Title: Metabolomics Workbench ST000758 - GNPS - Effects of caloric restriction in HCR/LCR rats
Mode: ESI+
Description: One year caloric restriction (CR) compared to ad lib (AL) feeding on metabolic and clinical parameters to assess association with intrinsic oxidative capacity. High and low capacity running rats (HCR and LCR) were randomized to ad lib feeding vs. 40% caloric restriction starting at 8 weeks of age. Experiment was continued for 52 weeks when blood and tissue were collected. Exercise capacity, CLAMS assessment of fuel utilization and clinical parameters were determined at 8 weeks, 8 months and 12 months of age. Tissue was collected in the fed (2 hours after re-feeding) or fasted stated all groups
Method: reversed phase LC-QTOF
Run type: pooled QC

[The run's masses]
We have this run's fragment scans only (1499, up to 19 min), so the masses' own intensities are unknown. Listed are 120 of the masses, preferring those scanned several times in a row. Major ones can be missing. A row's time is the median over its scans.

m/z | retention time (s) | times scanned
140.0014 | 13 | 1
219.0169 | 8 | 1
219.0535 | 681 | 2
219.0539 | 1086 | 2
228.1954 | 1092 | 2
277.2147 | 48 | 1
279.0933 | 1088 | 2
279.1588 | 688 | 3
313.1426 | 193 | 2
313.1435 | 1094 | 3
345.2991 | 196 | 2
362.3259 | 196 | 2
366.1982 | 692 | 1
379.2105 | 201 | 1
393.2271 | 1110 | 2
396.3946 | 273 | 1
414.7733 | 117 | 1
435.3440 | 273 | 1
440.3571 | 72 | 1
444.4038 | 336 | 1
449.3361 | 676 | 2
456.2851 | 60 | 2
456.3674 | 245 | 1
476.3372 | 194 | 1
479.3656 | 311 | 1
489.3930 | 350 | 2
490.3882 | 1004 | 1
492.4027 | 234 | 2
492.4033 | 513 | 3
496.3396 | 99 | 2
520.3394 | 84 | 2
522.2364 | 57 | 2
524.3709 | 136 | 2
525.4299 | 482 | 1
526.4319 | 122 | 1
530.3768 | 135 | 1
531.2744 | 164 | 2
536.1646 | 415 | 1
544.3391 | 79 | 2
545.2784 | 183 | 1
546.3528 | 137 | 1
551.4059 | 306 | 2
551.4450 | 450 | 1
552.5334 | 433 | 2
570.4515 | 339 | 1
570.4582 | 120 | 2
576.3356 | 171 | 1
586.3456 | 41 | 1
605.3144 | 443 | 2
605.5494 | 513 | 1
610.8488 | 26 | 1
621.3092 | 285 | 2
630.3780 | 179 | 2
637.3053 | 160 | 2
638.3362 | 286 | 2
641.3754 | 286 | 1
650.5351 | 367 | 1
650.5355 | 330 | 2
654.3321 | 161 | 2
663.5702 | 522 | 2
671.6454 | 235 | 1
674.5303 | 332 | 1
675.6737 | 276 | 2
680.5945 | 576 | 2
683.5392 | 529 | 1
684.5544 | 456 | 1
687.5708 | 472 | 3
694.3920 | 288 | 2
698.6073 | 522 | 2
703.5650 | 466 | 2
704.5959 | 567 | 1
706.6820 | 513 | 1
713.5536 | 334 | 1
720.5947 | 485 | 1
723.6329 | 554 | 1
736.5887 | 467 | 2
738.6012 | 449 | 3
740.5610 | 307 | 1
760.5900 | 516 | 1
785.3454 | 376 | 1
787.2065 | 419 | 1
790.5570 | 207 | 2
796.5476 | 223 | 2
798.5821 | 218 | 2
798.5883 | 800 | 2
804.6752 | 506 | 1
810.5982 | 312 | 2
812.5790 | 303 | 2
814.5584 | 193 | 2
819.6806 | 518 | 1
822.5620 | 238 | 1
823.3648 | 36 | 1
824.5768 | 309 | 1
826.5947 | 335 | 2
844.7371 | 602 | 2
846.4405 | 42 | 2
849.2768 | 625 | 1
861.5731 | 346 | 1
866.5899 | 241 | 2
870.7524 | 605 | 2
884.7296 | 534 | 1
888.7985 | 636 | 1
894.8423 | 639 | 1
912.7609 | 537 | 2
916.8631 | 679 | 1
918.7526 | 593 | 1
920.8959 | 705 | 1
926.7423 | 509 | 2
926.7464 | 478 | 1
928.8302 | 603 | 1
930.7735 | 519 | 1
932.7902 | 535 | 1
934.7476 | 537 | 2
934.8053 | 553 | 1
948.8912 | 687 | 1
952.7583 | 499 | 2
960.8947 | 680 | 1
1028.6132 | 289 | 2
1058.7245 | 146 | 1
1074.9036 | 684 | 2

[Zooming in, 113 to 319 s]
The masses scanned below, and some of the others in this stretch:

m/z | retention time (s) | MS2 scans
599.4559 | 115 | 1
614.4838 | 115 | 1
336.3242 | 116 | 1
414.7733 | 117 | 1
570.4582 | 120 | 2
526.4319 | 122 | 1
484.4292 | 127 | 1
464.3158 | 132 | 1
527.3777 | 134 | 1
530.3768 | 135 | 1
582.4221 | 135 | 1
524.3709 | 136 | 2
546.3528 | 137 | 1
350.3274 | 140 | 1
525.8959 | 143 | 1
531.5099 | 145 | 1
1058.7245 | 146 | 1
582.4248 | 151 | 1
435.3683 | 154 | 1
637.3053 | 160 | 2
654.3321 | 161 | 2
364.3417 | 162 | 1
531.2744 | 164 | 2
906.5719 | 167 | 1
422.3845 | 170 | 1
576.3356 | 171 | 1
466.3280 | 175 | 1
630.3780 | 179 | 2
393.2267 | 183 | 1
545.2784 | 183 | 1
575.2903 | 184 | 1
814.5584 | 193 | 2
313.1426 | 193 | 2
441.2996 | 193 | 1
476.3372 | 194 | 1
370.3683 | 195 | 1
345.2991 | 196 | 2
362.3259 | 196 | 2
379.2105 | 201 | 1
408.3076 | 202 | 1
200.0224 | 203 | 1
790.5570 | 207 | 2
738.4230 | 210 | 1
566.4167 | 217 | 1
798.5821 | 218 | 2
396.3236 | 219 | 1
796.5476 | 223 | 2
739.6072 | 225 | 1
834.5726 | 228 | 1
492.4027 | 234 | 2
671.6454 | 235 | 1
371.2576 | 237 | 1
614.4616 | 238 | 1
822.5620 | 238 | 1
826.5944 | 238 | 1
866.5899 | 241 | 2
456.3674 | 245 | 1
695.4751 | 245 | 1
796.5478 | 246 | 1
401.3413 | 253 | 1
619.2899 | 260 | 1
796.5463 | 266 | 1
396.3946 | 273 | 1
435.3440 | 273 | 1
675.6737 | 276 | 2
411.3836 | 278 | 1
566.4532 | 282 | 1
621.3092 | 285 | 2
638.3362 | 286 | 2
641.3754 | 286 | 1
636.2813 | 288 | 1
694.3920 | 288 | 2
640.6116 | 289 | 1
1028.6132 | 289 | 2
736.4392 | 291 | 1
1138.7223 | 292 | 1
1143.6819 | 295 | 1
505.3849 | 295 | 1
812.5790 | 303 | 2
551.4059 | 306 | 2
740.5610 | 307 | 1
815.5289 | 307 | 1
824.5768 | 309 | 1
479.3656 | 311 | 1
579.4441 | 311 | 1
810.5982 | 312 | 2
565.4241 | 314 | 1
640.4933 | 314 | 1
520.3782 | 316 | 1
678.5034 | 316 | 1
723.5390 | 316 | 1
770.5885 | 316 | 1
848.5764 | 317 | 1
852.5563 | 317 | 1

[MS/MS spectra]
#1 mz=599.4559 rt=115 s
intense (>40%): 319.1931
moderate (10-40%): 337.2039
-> Candidate ion formulas, none certain: C40H59N2O2+, score 0.14. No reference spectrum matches.

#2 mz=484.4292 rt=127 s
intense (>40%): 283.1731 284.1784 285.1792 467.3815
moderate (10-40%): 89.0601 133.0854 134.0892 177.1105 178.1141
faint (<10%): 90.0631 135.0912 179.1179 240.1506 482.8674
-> Low-mass fragments fit 135.0912 C8H11N2+, 89.0601 C4H9O2+. Often a marker: 89.0601 (polyethylene glycol unit); isomers are possible. No confident formula. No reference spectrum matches.

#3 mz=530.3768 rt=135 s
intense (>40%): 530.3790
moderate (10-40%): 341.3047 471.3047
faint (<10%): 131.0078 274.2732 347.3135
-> Neutral losses: C3H9N to 471.3047. Candidate ion formulas, none certain: C27H52N3O7+, score 0.08. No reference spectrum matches.

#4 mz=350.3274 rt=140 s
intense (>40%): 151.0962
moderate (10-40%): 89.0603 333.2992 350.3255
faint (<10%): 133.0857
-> Tentatively 2-[2-(2-tridecoxyethoxy)ethoxy]ethanol, CCCCCCCCCCCCCOCCOCCOCCO or a related isomer (C19H40O4, [M+NH4]+). Likely class: Organooxygen compounds.
Peak assignments: m/z 151.0962 C6H15O4+; m/z 333.2992 C19H41O4+ loss of NH3; m/z 350.3255 C19H44NO4+ (precursor)

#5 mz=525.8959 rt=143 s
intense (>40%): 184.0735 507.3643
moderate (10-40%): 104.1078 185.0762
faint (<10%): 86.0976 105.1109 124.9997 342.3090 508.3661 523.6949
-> Low-mass fragments fit 104.1078 C5H14NO+, 86.0976 C5H12N+. Often a marker: 104.1078 (choline); isomers are possible. No confident formula. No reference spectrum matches.

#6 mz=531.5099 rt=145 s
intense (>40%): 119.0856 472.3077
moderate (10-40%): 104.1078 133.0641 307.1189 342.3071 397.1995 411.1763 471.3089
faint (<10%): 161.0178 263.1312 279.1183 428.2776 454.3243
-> Low-mass fragments fit 119.0856 C9H11+, 104.1078 C5H14NO+. No confident formula. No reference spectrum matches.

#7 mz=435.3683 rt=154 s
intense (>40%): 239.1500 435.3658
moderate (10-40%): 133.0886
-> Likely formula C24H50O6 ([M+H]+, ion C24H51O6+).
Peak assignments: m/z 239.1500 C10H23O6+; m/z 435.3658 C24H51O6+ (precursor)
Chance of each structure for C24H50O6 [M+H]+: CCCCCCCCCCCCCCOCCOCCOCCOCCOCCO, p=0.44; CCCCCCCCCCCCC(C)OCCOCCOCCOCCOCCO (in silico), p=0.05; other, p=0.51

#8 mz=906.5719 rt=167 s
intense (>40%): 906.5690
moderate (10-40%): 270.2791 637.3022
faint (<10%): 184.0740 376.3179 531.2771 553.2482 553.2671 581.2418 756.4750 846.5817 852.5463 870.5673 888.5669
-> Neutral losses: H2O to 888.5669, 3 H2O to 852.5463. No confident formula. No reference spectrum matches.

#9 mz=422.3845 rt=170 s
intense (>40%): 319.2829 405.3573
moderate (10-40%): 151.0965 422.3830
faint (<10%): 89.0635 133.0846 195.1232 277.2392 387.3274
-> Likely formula C23H48O5 ([M+NH4]+, ion C23H52NO5+).
Peak assignments: m/z 151.0965 C6H15O4+; m/z 277.2392 C15H33O4+; m/z 319.2829 C18H39O4+; m/z 405.3573 C23H49O5+ loss of NH3; m/z 422.3830 C23H52NO5+ (precursor)

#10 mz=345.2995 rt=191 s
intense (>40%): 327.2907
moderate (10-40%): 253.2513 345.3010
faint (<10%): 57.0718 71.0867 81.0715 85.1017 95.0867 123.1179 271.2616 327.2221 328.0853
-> Composition C20H41O4+; not identified further. Likely class: Glycerolipids.
Peak assignments: m/z 71.0867 C5H11+; m/z 95.0867 C7H11+; m/z 253.2513 C17H33O+ loss of C3H8O3; m/z 327.2907 C20H39O3+ loss of H2O; m/z 345.3010 C20H41O4+ (precursor)

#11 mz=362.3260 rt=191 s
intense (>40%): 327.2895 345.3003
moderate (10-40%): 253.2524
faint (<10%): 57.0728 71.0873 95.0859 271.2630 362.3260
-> Likely the lipid MG 17:0 (C20H40O4, [M+NH4]+).
Peak assignments: m/z 95.0859 C7H11+; m/z 253.2524 C17H33O+; m/z 271.2630 C17H35O2+ loss of C3H9NO2; m/z 327.2895 C20H39O3+ loss of H2O + NH3; m/z 345.3003 C20H41O4+ loss of NH3; m/z 362.3260 C20H44NO4+ (precursor)

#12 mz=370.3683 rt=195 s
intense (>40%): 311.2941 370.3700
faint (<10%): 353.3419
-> Composition C23H48NO2+; not identified further.
Peak assignments: m/z 311.2941 C20H39O2+ loss of C3H9N; m/z 370.3700 C23H48NO2+ (precursor)

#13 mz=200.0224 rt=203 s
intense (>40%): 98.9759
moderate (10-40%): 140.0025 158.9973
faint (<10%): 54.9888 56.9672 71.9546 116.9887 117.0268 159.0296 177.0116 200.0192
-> Reads as calcium adduct ion (CaC6H10NO4+).

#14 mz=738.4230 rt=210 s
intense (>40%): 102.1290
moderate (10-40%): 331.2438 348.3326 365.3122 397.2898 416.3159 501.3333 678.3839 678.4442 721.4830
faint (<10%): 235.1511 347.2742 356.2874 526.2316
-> Formula only (level 4): C41H52FN9O3, [M+H]+.
Peak assignments: m/z 102.1290 C6H16N+; m/z 348.3326 C17H42N5O2+; m/z 365.3122 C18H37N8+; m/z 526.2316 C27H28N9O3+

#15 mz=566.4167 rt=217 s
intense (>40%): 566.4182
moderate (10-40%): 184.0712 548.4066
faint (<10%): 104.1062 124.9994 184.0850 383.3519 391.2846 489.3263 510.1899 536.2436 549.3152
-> Composition C29H61NO7P+; not identified further. Likely class: Glycerophospholipids.
Peak assignments: m/z 104.1062 C5H14NO+; m/z 124.9994 C2H6O4P+; m/z 383.3519 C24H47O3+; m/z 548.4066 C29H59NO6P+ loss of H2O; m/z 566.4182 C29H61NO7P+ (precursor)

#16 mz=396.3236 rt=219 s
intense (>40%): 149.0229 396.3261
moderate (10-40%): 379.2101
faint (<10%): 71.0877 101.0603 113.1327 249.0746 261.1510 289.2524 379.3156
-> Low-mass fragments fit 113.1327 C8H17+, 101.0603 C5H9O2+. No confident formula. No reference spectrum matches.

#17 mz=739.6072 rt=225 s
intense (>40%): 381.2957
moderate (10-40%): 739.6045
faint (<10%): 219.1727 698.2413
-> Composition C42H84NaO8+; not identified further.
Peak assignments: m/z 381.2957 C21H42NaO4+; m/z 739.6045 C42H84NaO8+ (precursor)

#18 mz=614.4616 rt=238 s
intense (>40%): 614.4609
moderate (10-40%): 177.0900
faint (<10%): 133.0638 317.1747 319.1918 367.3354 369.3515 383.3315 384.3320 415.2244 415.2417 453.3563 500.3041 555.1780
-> No confident formula. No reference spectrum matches.

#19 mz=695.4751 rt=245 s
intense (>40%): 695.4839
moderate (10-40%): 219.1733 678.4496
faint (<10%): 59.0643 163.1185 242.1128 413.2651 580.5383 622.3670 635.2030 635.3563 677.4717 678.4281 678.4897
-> Neutral losses: NH3 to 678.4496. Candidate ion formulas, none certain: C40H63N4O6+, score 0.32. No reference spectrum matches.

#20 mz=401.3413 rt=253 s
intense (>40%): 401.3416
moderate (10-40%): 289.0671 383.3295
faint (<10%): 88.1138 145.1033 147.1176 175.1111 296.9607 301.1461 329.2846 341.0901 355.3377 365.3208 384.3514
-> Composition C27H45O2+; not identified further. Likely class: Steroids and steroid derivatives.
Peak assignments: m/z 147.1176 C11H15+; m/z 175.1111 C12H15O+; m/z 329.2846 C23H37O+ loss of C4H8O; m/z 355.3377 C26H43+ loss of CH2O2; m/z 365.3208 C27H41+ loss of 2 H2O; m/z 383.3295 C27H43O+ loss of H2O; m/z 401.3416 C27H45O2+ (precursor)
Chance of each structure for C27H44O2 [M+H]+: alfacalcidol, C=C1C(=CC=C2CCCC3(C)C2CCC3C(C)CCCC(C)C)CC(O)CC1O, p=0.27; 7-Dehydrocholesterol 5,6-oxide, CC(C)CCCC(C)C1CCC2C3=CC4OC45CC(O)CCC5(C)C3CCC21C, p=0.06; cholesta-5,7-dien-3beta,25-diol, CC(CCCC(C)(C)O)C1CCC2C3=CC=C4CC(O)CCC4(C)C3CCC21C, p=0.05; 7-Oxocholesterol, CC(C)CCCC(C)C1CCC2C3C(=O)C=C4CC(O)CCC4(C)C3CCC12C, p=0.05; other, p=0.57

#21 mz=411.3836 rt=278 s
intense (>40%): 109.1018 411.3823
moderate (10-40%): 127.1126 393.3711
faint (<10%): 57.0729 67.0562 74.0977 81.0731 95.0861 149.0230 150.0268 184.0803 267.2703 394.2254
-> Composition C26H51O3+; not identified further. Likely class: Fatty Acyls.
Peak assignments: m/z 95.0861 C7H11+; m/z 109.1018 C8H13+; m/z 127.1126 C8H15O+; m/z 267.2703 C18H35O+; m/z 393.3711 C26H49O2+ loss of H2O; m/z 411.3823 C26H51O3+ (precursor)

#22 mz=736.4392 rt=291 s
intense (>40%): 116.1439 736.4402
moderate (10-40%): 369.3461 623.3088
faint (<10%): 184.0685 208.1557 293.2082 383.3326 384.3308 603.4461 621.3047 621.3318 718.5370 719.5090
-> Low-mass fragments fit 116.1439 C7H18N+. No confident formula. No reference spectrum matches.

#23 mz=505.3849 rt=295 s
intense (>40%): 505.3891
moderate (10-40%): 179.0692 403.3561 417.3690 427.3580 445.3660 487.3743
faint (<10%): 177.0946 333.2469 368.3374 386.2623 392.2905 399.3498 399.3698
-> Neutral losses: H2O to 487.3743, C2H4O2 to 445.3660. No confident formula. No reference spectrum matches.

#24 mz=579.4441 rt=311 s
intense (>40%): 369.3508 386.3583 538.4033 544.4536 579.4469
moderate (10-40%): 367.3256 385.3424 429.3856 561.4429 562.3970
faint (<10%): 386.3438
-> Ion formula probably C38H59O4+. A better scan would help confirm this.

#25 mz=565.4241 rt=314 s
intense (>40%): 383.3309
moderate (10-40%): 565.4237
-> Candidate ion formulas, none certain: C37H57O4+, score 0.49. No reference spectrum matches.

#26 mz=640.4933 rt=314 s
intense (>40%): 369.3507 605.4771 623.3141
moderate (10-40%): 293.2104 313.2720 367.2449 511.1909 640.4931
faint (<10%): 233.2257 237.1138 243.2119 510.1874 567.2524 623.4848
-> Ion formula probably C40H66NO5+.
Peak assignments: m/z 293.2104 C18H29O3+; m/z 313.2720 C19H37O3+; m/z 369.3507 C27H45+; m/z 605.4771 C40H63NO3+•; m/z 640.4931 C40H66NO5+ (precursor)

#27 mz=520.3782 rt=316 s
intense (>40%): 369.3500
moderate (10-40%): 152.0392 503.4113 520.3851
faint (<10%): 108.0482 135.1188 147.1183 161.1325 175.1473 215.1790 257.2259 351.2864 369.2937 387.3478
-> Ion formula probably C31H54NO3S+. Likely class: Steroids and steroid derivatives.
Peak assignments: m/z 108.0482 C3H10NOS+; m/z 161.1325 C12H17+; m/z 175.1473 C13H19+; m/z 215.1790 C16H23+; m/z 257.2259 C19H29+; m/z 369.3500 C27H45+; m/z 520.3851 C31H54NO3S+ (precursor)

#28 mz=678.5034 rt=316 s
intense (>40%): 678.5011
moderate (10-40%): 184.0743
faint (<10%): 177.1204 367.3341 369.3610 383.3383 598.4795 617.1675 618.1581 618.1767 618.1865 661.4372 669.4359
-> Fragments are those of a phosphatidylcholine. Mass fits PC 28:0, C36H72NO8P, as [M+H]+.
Peak assignments: m/z 184.0743 C5H15NO4P+; m/z 367.3341 C27H43+; m/z 598.4795 C31H69NO7P+ loss of C5H4O; m/z 678.5011 C36H73NO8P+ (precursor)

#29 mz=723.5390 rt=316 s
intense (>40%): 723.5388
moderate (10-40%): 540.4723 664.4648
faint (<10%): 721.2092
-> Tentatively the lipid SM 34:2;O2 (C39H77N2O6P, [M+Na]+).
Peak assignments: m/z 664.4648 C36H68NNaO6P+ loss of C3H9N; m/z 723.5388 C39H77N2NaO6P+ (precursor)

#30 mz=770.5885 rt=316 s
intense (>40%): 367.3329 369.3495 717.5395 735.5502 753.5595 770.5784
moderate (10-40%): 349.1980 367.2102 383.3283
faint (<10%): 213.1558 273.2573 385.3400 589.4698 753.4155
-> No confident formula. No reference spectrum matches.

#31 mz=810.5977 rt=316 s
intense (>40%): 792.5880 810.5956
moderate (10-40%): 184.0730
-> Ion formula probably C46H85NO8P+. Likely class: Glycerophospholipids.
Peak assignments: m/z 184.0730 C5H15NO4P+; m/z 792.5880 C46H83NO7P+ loss of H2O; m/z 810.5956 C46H85NO8P+ (precursor)

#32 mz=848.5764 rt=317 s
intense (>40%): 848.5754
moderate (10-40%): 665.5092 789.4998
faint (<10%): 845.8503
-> Likely the lipid PC 38:4;O (C46H84NO9P, [M+Na]+). A better scan would help confirm this.
Peak assignments: m/z 789.4998 C43H75NaO9P+ loss of C3H9N; m/z 848.5754 C46H84NNaO9P+ (precursor)

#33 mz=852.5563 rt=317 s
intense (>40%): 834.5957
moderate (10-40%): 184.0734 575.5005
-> Composition C43H83NO13P+; not identified further. A better scan would help confirm this.

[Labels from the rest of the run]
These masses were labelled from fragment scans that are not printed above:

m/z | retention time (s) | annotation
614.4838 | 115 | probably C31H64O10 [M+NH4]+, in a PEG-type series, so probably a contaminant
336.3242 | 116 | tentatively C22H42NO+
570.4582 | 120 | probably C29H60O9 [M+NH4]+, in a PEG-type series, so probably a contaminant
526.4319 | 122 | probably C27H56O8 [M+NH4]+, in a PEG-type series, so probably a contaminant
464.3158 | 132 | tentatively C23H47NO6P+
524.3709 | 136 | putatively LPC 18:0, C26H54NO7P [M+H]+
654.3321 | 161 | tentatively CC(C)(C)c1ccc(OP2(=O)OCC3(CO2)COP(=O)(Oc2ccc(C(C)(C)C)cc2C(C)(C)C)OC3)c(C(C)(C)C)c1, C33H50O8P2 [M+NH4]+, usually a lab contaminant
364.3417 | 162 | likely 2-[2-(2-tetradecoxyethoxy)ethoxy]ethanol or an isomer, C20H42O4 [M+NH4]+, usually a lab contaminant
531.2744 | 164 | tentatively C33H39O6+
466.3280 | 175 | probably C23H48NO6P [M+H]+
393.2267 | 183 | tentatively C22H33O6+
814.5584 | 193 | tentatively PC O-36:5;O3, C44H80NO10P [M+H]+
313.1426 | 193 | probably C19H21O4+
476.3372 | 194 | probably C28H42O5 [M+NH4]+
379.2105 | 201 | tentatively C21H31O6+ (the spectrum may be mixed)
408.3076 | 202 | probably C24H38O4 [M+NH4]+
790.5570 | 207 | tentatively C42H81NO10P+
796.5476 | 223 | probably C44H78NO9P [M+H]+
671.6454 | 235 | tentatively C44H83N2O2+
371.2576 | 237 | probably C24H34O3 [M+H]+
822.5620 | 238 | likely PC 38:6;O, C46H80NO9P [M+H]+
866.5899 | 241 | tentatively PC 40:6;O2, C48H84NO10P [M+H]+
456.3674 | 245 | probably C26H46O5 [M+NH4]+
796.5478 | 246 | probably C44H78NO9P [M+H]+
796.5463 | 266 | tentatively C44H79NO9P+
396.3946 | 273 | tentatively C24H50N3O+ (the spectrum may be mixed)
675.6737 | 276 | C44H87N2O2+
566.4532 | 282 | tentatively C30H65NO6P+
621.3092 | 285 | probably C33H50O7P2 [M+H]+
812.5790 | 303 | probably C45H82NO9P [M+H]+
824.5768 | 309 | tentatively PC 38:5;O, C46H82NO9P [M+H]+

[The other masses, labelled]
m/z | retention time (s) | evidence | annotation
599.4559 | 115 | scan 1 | no label
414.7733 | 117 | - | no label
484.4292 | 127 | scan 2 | no label
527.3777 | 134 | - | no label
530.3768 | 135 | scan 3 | no label
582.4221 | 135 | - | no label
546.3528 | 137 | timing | probably [M+Na]+ of the molecule that gives 524.3709 (putatively LPC 18:0)
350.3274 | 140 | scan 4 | tentatively 2-[2-(2-tridecoxyethoxy)ethoxy]ethanol or an isomer, C19H40O4 [M+NH4]+, usually a lab contaminant
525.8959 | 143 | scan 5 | no label
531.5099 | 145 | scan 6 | no label
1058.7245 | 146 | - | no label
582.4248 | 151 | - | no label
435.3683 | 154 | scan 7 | probably C24H50O6 [M+H]+
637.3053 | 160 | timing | probably [M+H]+ of the molecule that gives 654.3321 (C33H50O8P2), usually a lab contaminant
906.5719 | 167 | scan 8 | no label
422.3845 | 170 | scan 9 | probably C23H48O5 [M+NH4]+
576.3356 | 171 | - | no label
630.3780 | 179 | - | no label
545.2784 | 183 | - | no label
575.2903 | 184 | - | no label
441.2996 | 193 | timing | probably [M+H-H2O]+ of the molecule that gives 476.3372 (C28H42O5)
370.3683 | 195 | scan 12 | C23H48NO2+
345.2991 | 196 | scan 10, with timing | probably [M+H]+ of the molecule that gives 362.3259 (likely MG 17:0)
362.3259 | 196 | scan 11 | likely MG 17:0, C20H40O4 [M+NH4]+
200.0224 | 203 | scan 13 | probably a calcium adduct ion
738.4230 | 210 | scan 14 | probably C41H52FN9O3 [M+H]+
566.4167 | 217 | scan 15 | C29H61NO7P+
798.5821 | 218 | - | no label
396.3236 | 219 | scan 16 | no label
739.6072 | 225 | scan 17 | C42H84NaO8+
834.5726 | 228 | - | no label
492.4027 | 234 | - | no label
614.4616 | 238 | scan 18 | no label
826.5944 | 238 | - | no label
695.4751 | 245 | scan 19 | no label
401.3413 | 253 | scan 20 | C27H45O2+
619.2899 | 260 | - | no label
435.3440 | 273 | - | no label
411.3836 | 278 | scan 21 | C26H51O3+
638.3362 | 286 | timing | probably [M+NH4]+ of the molecule that gives 621.3092 (C33H50O7P2)
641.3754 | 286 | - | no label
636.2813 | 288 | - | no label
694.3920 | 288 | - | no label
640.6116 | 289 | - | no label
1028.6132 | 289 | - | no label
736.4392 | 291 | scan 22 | no label
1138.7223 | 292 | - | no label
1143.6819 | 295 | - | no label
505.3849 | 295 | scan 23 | no label
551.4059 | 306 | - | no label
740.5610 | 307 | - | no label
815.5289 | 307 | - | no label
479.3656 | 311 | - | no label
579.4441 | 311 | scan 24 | tentatively C38H59O4+
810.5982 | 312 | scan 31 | tentatively C46H85NO8P+
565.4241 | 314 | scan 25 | no label
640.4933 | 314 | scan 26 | tentatively C40H66NO5+
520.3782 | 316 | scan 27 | tentatively C31H54NO3S+
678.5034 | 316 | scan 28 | PC 28:0, C36H72NO8P [M+H]+
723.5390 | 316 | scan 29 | tentatively SM 34:2;O2, C39H77N2O6P [M+Na]+
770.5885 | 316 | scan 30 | no label
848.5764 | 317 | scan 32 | likely PC 38:4;O, C46H84NO9P [M+Na]+
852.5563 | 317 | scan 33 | probably C43H83NO13P+

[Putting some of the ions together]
- At 136 s, 2 masses probably come from one molecule, putatively LPC 18:0 (C26H54NO7P): 524.3709 [M+H]+ and 546.3528 [M+Na]+.
- At 161 s, 2 masses probably come from one molecule, tentatively CC(C)(C)c1ccc(OP2(=O)OCC3(CO2)COP(=O)(Oc2ccc(C(C)(C)C)cc2C(C)(C)C)OC3)c(C(C)(C)C)c1 (C33H50O8P2), usually a lab contaminant: 654.3321 [M+NH4]+ and 637.3053 [M+H]+.
- At 194 s, 2 masses probably come from one molecule, C28H42O5: 476.3372 [M+NH4]+ and 441.2996 [M+H-H2O]+.
- At 196 s, 2 masses probably come from one molecule, likely MG 17:0 (C20H40O4): 362.3259 [M+NH4]+ and 345.2991 [M+H]+.
- At 285 s, 2 masses probably come from one molecule, C33H50O7P2: 621.3092 [M+H]+ and 638.3362 [M+NH4]+.